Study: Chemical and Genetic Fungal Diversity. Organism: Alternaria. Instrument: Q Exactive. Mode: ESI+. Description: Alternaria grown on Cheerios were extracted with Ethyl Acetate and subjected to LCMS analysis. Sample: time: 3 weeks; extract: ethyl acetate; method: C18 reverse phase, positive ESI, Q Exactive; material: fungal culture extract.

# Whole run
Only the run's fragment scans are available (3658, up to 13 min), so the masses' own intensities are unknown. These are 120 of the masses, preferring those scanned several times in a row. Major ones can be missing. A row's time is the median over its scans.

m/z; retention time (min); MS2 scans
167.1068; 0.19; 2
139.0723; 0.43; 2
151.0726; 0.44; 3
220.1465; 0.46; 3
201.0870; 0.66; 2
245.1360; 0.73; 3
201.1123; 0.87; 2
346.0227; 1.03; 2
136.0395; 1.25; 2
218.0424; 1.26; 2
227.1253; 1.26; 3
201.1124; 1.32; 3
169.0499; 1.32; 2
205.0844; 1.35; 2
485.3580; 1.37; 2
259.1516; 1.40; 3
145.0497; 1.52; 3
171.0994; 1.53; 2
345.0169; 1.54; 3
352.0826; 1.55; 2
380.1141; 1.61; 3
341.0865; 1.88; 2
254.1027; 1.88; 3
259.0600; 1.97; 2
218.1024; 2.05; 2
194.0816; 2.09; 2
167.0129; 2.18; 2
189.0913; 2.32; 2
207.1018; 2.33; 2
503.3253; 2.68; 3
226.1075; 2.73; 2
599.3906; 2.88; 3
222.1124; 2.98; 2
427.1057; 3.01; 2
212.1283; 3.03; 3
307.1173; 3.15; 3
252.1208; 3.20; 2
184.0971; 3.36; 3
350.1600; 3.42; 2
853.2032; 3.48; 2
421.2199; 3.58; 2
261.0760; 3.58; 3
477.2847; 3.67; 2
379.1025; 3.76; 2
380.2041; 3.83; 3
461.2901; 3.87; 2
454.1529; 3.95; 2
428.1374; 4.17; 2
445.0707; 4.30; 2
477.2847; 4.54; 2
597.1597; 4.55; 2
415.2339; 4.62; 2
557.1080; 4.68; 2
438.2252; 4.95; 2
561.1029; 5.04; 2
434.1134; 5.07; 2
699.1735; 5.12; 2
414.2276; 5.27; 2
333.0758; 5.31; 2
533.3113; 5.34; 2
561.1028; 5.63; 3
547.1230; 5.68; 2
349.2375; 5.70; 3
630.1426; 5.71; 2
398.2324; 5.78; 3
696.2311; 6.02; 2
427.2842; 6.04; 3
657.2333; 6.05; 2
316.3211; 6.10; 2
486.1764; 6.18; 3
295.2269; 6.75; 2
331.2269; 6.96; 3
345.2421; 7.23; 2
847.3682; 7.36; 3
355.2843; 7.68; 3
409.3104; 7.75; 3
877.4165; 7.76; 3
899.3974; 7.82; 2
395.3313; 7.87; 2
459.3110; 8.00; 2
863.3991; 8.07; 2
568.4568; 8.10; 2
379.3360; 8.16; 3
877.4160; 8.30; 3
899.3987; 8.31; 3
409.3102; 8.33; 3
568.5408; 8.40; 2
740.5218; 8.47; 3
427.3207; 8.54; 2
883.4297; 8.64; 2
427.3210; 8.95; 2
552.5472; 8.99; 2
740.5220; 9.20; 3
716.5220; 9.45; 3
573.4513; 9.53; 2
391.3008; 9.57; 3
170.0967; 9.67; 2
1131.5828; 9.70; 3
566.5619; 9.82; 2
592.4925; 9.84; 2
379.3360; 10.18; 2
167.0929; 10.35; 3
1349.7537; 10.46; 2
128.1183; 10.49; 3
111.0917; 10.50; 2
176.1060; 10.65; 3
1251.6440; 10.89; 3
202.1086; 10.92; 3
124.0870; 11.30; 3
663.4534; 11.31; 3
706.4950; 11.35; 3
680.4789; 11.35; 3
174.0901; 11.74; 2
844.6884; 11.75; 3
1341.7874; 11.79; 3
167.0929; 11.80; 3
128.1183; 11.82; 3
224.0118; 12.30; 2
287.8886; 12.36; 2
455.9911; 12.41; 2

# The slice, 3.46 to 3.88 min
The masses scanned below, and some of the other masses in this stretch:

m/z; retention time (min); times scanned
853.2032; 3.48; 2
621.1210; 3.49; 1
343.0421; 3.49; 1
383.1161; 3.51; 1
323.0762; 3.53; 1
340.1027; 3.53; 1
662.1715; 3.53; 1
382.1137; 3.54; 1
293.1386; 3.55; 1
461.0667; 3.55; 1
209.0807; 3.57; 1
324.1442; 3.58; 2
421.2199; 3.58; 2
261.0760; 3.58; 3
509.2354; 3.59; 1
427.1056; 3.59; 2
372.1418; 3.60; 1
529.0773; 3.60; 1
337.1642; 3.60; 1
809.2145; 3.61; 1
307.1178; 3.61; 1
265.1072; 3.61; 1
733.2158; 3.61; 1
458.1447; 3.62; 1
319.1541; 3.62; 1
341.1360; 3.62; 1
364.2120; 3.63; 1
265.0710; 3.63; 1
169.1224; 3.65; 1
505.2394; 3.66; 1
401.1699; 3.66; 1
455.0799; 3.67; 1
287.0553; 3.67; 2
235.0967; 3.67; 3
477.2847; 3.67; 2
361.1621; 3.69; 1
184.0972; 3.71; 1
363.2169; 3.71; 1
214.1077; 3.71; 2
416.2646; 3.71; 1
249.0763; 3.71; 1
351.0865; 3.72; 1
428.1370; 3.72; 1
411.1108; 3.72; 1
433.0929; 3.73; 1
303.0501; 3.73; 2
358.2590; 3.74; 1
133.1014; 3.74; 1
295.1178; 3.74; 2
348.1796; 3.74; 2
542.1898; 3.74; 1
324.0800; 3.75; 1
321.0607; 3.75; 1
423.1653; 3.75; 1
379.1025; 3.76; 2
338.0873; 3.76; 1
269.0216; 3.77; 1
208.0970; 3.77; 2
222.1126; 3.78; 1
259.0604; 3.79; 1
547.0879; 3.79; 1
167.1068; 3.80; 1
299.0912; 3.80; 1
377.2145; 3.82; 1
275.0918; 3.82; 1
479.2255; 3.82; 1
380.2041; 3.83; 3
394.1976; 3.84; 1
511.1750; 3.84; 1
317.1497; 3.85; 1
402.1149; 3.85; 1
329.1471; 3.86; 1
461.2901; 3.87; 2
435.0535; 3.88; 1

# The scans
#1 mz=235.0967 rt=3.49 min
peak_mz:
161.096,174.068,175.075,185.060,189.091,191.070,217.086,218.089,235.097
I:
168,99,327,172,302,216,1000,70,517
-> Composition C13H15O4+; not identified further.

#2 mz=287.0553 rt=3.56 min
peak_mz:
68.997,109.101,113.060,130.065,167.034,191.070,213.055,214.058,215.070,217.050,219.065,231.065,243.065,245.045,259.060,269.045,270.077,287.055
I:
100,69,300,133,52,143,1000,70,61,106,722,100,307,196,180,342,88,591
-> Fragments: 269.045 C15H9O5+, 213.055 C13H9O3+. Composition C15H11O6+; not identified further.

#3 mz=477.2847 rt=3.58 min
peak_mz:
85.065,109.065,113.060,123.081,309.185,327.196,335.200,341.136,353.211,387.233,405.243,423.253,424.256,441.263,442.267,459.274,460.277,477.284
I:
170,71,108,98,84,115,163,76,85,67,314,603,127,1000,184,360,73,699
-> Peaks explained: 459.274 C27H39O6+, 441.263 C27H37O5+, 423.253 C27H35O4+. Composition C27H41O7+; not identified further.

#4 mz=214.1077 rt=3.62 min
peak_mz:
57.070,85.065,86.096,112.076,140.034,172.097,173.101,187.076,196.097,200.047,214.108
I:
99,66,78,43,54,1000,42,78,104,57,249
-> Assigned product ions: 196.097 C10H14NO3+, 172.097 C8H14NO3+. Composition C10H16NO4+; not identified further.

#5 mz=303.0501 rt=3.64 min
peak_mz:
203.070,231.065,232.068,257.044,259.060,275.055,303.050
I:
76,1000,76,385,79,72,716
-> Fragment formulas: 259.060 C14H11O5+, 257.044 C14H9O5+, 231.065 C13H11O4+, 203.070 C12H11O3+. Composition C15H11O7+; not identified further.

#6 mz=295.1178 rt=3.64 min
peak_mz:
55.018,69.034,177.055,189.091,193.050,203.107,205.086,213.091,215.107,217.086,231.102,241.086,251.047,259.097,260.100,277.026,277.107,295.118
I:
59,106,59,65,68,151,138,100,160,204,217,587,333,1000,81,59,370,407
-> Fragments: 277.107 C15H17O5+, 259.097 C15H15O4+, 241.086 C15H13O3+, 231.102 C14H15O3+, 217.086 C13H13O3+, 215.107 C14H15O2+. Ion C15H19O6+, likely [M+H]+ of C15H18O6; structure open.
Ranked candidates for C15H18O6 [M+H]+:
COc1cc(O)c2c(c1)C1CC(O)C(O)CC1(C)OC2=O: 0.29
Scytalol A, COc1cc(O)c2c(c1)C(O)C1CC(C)(O)OCC1C2=O: 0.03
none of these: 0.68

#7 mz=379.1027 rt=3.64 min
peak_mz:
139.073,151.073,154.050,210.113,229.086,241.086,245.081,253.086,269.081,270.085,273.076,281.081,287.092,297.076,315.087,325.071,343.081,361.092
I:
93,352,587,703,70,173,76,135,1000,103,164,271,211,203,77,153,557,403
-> Assigned product ions: 361.092 C18H17O8+, 343.081 C18H15O7+, 269.081 C16H13O4+. Ion C18H19O9+, likely [M+H]+ of C18H18O9; structure open.
Ranked candidates for C18H18O9 [M+H]+:
Alternatain C, COc1cc(O)c2c(c1)C1=CC3OC(O)(C(=O)O)CC3(O)CC1(C)OC2=O: 0.38
none of these: 0.62

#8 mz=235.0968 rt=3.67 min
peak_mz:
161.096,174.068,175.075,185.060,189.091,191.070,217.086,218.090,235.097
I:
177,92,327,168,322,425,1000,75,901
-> Ion C13H15O4+, likely [M+H]+ of C13H14O4; structure open.

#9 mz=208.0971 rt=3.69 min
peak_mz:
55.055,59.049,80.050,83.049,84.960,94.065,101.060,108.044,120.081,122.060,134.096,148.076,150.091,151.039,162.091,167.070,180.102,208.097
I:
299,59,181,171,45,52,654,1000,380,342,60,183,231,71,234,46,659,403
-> Assigned ions: 180.102 C10H14NO2+, 122.060 C7H8NO+, 120.081 C8H10N+, 108.044 C6H6NO+, 101.060 C5H9O2+, 55.055 C4H7+. Composition C11H14NO3+; not identified further.
Ranked candidates:
5-[2-formyl-5-(hydroxymethyl)pyrrol-1-yl]pentanoic acid, O=Cc1ccc(CO)n1CCCCC(=O)O as [M+H-H2O]+ (in silico): 0.06
CC(C)C1C(=O)OCc2ccc(C=O)n21 as [M+H]+: 0.06
CC(CC(=O)O)Cn1c(C=O)ccc1CO as [M+H-H2O]+ (in silico): 0.03
none of these: 0.85

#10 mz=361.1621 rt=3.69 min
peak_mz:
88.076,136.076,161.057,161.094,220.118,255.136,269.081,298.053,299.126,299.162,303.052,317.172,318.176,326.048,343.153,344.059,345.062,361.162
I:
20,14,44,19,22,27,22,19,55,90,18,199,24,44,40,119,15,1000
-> Ion C18H26NaO6+, likely [M+Na]+ of C18H26O6; structure open.

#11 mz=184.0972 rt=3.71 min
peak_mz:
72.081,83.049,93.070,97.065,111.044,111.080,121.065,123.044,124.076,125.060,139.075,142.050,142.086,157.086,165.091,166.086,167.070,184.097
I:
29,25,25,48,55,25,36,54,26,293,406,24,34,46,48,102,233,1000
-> Ion C9H14NO3+, likely [M+H]+ of C9H13NO3; structure open.
Ranked candidates for C9H13NO3 [M+H]+:
3-Aipta, CC(=O)C1=C(O)C(C(C)C)NC1=O: 0.15
none of these: 0.85

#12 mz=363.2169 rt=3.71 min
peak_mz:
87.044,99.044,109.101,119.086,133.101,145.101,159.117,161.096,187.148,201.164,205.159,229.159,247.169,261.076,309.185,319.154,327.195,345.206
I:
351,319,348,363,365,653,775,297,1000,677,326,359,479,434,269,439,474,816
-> Composition C21H31O5+; not identified further.

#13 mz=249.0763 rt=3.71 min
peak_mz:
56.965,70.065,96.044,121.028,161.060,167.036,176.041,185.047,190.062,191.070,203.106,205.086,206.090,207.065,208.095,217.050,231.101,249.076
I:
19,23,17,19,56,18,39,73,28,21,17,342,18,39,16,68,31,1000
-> Neutral losses: CH4O to 217.050, C2H2O to 207.065, CO2 to 205.086. Ion C13H13O5+, likely [M+H]+ of C13H12O5; structure open.

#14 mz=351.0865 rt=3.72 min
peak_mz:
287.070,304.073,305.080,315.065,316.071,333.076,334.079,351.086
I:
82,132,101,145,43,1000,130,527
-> Ion C20H15O6+, likely [M+H]+ of C20H14O6; structure open.
Ranked candidates for C20H14O6 [M+H]+:
4,7,8,9,10-pentahydroxy-8,9-dihydro-7H-perylen-3-one, O=C1C=Cc2c3ccc(O)c4c3c(c3ccc(O)c1c23)C(O)C(O)C4O: 0.23
Stemphyltoxin II, O=C1CCC2(O)c3c(ccc(O)c31)-c1ccc(O)c3c1C2C1OC1C3=O: 0.20
Alteichin, O=C1CC(O)C2c3c(ccc(O)c31)-c1ccc(O)c3c1C2(O)C=CC3=O: 0.16
none of these: 0.41

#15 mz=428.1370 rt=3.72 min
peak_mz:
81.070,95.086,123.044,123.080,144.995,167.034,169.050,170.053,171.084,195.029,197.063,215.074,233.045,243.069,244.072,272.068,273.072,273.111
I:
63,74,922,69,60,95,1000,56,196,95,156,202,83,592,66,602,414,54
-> Fragments: 243.069 C11H15O4S+, 215.074 C10H15O3S+, 197.063 C10H13O2S+, 171.084 C9H15OS+, 169.050 C8H9O4+, 123.044 C7H7O2+. Ion C19H26NO8S+, likely [M+NH4]+ of C19H22O8S; structure open. Class: Macrolides and analogues.
Ranked candidates for C19H22O8S [M+NH4]+:
Cyclothiocurvularin A, CC1CCCC2SCC(O)(C(=O)O)C2C(=O)c2c(O)cc(O)cc2CC(=O)O1: 0.07
CC1CCCC(SCC(=O)C(=O)O)CC(=O)c2c(O)cc(O)cc2CC(=O)O1 (in silico): 0.03
none of these: 0.90

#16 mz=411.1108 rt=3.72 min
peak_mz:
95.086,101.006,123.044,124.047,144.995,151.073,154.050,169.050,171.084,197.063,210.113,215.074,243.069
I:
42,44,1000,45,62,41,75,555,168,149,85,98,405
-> Appears at about the same time as scan 15, and together they fit one molecule, C19H22O8S, as [M+NH4]+ there and [M+H]+ here. So this ion is probably C19H23O8S+.
Ranked candidates for C19H22O8S [M+H]+:
Cyclothiocurvularin A, CC1CCCC2SCC(O)(C(=O)O)C2C(=O)c2c(O)cc(O)cc2CC(=O)O1: 0.31
none of these: 0.69

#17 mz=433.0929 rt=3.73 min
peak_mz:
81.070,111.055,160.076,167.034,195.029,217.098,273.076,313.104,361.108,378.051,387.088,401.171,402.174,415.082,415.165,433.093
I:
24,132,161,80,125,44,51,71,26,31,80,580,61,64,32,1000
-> Elutes with scan 15, and together they fit one molecule, C19H22O8S, as [M+NH4]+ there and [M+Na]+ here. That would make the ion C19H22NaO8S+.

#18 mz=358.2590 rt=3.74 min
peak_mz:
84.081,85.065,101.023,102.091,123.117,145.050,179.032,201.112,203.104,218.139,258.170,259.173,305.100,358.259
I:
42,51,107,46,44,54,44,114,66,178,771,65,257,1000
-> Ion C19H36NO5+, likely [M+H]+ of C19H35NO5; structure open.
Ranked candidates for C19H35NO5 [M+H]+:
CCCCOC(=O)CCC(=O)OCCN1C(C)(C)CC(O)CC1(C)C (in silico): 0.20
CC(C)COC(=O)CCC(=O)OCCN1C(C)(C)CC(O)CC1(C)C (in silico): 0.03
none of these: 0.77

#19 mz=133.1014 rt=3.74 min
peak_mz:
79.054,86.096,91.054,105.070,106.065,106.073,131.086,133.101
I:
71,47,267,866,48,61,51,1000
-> Fragments: 105.070 C8H9+, 91.054 C7H7+, 79.054 C6H7+. Composition C10H13+; not identified further.

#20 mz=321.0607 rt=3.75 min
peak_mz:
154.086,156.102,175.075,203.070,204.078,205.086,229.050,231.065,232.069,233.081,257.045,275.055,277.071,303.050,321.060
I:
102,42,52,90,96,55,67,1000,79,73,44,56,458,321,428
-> Fragments: 277.071 C14H13O6+, 231.065 C13H11O4+. Composition C15H13O8+; not identified further.

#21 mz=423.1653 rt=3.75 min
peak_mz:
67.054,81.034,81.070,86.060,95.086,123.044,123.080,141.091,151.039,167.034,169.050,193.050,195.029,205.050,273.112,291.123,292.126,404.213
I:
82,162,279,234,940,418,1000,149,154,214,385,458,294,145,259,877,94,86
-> Ion C21H27O9+, likely [M+H]+ of C21H26O9; structure open.

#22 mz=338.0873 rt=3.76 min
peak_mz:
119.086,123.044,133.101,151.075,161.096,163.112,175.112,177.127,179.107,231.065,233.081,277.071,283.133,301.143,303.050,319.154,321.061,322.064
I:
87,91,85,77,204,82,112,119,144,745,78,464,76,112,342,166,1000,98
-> Neutral losses: NH3 to 321.061, H2O + NH3 to 303.050. Tentatively alternarian acid, COc1cc(O)c(C(=O)O)c(-c2c(C)cc(C(=O)O)oc2=O)c1 or a related isomer (C15H12O8, [M+NH4]+).
Ranked candidates for C15H12O8 [M+NH4]+:
alternarian acid, COc1cc(O)c(C(=O)O)c(-c2c(C)cc(C(=O)O)oc2=O)c1: 0.20
COc1cc(O)cc(-c2c(C)cc(C(=O)O)oc2=O)c1C(=O)O: 0.06
COc1cc(O)c(C(=O)O)c(-c2c(C)cc(=O)oc2C(=O)O)c1: 0.04
none of these: 0.70

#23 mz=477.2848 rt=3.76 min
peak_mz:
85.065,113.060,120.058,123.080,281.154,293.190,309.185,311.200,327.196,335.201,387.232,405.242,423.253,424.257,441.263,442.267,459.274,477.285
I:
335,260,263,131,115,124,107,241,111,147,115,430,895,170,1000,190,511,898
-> Composition C27H41O7+; not identified further.

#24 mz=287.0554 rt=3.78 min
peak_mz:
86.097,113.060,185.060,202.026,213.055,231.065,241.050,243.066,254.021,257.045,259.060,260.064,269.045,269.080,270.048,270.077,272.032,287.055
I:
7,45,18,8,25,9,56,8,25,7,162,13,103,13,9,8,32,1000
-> Assigned ions: 269.045 C15H9O5+, 259.060 C14H11O5+, 241.050 C14H9O4+. Composition C15H11O6+; not identified further.

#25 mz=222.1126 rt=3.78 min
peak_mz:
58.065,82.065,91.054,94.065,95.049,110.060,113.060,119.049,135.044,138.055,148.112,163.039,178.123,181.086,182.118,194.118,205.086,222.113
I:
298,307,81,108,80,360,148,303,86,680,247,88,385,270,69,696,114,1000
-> Fragments: 194.118 C11H16NO2+, 138.055 C7H8NO2+. Composition C12H16NO3+; not identified further.

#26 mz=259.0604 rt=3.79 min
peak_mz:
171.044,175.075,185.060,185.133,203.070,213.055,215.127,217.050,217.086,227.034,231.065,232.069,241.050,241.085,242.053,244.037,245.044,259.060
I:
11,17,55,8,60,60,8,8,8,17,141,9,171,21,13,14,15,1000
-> Assigned product ions: 241.050 C14H9O4+, 231.065 C13H11O4+, 227.034 C13H7O4+, 213.055 C13H9O3+, 203.070 C12H11O3+, 185.060 C12H9O2+. Composition C14H11O5+; not identified further.

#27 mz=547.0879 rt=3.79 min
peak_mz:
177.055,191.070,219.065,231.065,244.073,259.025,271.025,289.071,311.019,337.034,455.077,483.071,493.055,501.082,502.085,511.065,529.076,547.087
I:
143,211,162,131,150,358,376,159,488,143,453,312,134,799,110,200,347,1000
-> Tentative composition C28H19O12+.

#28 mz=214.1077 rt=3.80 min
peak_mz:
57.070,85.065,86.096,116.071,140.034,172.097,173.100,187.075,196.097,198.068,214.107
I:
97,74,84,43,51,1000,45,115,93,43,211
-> Composition C10H16NO4+; not identified further.

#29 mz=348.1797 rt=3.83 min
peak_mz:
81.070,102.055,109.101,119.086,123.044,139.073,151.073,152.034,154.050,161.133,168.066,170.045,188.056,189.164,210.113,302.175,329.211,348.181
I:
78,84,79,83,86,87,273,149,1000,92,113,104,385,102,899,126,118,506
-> Neutral losses: CH2O2 to 302.175. Ion C19H26NO5+, likely [M+H]+ of C19H25NO5; structure open. A better scan would help confirm this.

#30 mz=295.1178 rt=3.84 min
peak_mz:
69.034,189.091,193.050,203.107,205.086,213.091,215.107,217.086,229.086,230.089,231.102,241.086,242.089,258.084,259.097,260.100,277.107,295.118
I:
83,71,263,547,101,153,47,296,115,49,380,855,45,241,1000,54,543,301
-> Ion C15H19O6+, likely [M+H]+ of C15H18O6; structure open.
Ranked candidates for C15H18O6 [M+H]+:
COc1cc(O)c2c(c1)C1CC(O)C(O)CC1(C)OC2=O: 0.29
Scytalol A, COc1cc(O)c2c(c1)C(O)C1CC(C)(O)OCC1C2=O: 0.03
none of these: 0.68

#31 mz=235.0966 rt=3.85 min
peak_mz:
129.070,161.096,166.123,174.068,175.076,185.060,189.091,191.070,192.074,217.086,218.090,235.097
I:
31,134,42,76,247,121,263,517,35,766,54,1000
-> Ion C13H15O4+, likely [M+H]+ of C13H14O4; structure open.

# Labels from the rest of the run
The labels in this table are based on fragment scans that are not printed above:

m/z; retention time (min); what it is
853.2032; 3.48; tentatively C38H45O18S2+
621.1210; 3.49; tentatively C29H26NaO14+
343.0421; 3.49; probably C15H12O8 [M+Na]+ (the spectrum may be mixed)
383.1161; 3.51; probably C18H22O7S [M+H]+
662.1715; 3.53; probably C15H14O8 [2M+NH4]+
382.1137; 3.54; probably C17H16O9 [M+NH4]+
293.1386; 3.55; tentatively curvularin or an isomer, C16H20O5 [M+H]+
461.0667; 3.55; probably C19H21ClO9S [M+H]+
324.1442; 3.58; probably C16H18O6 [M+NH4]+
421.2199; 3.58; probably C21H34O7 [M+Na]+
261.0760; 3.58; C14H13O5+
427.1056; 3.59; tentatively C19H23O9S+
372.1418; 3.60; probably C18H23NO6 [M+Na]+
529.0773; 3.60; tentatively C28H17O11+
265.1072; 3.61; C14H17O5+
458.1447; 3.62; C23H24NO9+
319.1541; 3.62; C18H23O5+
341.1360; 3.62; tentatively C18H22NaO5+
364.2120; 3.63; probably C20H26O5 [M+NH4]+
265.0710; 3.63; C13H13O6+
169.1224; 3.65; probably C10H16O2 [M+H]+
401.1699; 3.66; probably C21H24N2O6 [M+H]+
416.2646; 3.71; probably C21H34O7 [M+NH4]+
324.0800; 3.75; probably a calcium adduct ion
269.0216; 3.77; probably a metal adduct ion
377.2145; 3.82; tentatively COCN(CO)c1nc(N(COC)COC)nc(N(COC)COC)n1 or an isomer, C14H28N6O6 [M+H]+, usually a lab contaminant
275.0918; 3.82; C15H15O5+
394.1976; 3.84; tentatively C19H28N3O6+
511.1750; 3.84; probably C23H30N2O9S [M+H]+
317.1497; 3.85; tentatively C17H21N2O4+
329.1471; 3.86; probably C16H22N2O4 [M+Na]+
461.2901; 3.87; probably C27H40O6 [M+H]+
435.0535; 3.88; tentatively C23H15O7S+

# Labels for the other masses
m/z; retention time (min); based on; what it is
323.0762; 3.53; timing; probably [M+H]+ of the molecule that gives 662.1715 (C15H14O8)
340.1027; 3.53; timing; probably [M+NH4]+ of the molecule that gives 662.1715 (C15H14O8)
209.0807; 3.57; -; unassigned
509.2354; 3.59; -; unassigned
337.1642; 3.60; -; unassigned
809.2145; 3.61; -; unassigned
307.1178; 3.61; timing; probably [M+H]+ of the molecule that gives 324.1442 (C16H18O6)
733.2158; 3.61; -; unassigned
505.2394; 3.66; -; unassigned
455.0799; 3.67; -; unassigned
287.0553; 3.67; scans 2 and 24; C15H11O6+
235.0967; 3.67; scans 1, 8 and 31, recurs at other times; probably C13H14O4 [M+H]+ (perhaps background, or a peak's tail)
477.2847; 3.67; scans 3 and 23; C27H41O7+
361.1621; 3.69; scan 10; probably C18H26O6 [M+Na]+
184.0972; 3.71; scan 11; probably C9H13NO3 [M+H]+
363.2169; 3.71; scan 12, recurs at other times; C21H31O5+ (perhaps background, or a peak's tail)
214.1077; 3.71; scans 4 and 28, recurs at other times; C10H16NO4+ (perhaps background, or a peak's tail)
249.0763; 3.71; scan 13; probably C13H12O5 [M+H]+
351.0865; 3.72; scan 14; probably C20H14O6 [M+H]+
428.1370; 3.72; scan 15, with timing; probably [M+NH4]+ of the molecule that gives 411.1108 (C19H22O8S)
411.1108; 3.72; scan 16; probably C19H22O8S [M+H]+
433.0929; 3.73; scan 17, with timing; probably [M+Na]+ of the molecule that gives 411.1108 (C19H22O8S)
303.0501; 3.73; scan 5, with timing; probably [M+H-H2O]+ of the molecule that gives 338.0873 (tentatively alternarian acid or an isomer)
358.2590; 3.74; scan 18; probably C19H35NO5 [M+H]+
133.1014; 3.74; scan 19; C10H13+
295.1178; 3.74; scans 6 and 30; probably C15H18O6 [M+H]+
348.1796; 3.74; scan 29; probably C19H25NO5 [M+H]+
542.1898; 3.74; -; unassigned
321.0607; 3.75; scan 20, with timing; probably [M+H]+ of the molecule that gives 338.0873 (tentatively alternarian acid or an isomer)
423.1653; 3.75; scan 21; probably C21H26O9 [M+H]+
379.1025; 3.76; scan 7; probably C18H18O9 [M+H]+
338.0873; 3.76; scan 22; tentatively alternarian acid or an isomer, C15H12O8 [M+NH4]+
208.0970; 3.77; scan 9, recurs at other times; C11H14NO3+ (perhaps background, or a peak's tail)
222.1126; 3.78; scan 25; C12H16NO3+
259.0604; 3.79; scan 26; C14H11O5+
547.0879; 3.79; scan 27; tentatively C28H19O12+
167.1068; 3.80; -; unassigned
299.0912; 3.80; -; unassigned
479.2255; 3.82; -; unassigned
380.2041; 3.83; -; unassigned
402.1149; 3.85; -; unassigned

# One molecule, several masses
- At 3.53 min, 3 masses probably come from one molecule, C15H14O8: 662.1715 [2M+NH4]+, 323.0762 [M+H]+ and 340.1027 [M+NH4]+.
- At 3.58 min, 2 masses probably come from one molecule, C16H18O6: 324.1442 [M+NH4]+ and 307.1178 [M+H]+.
- At 3.72 min, 3 masses probably come from one molecule, C19H22O8S: 411.1108 [M+H]+, 433.0929 [M+Na]+ and 428.1370 [M+NH4]+.
- At 3.76 min, 3 masses probably come from one molecule, tentatively alternarian acid or an isomer (C15H12O8): 338.0873 [M+NH4]+, 321.0607 [M+H]+ and 303.0501 [M+H-H2O]+.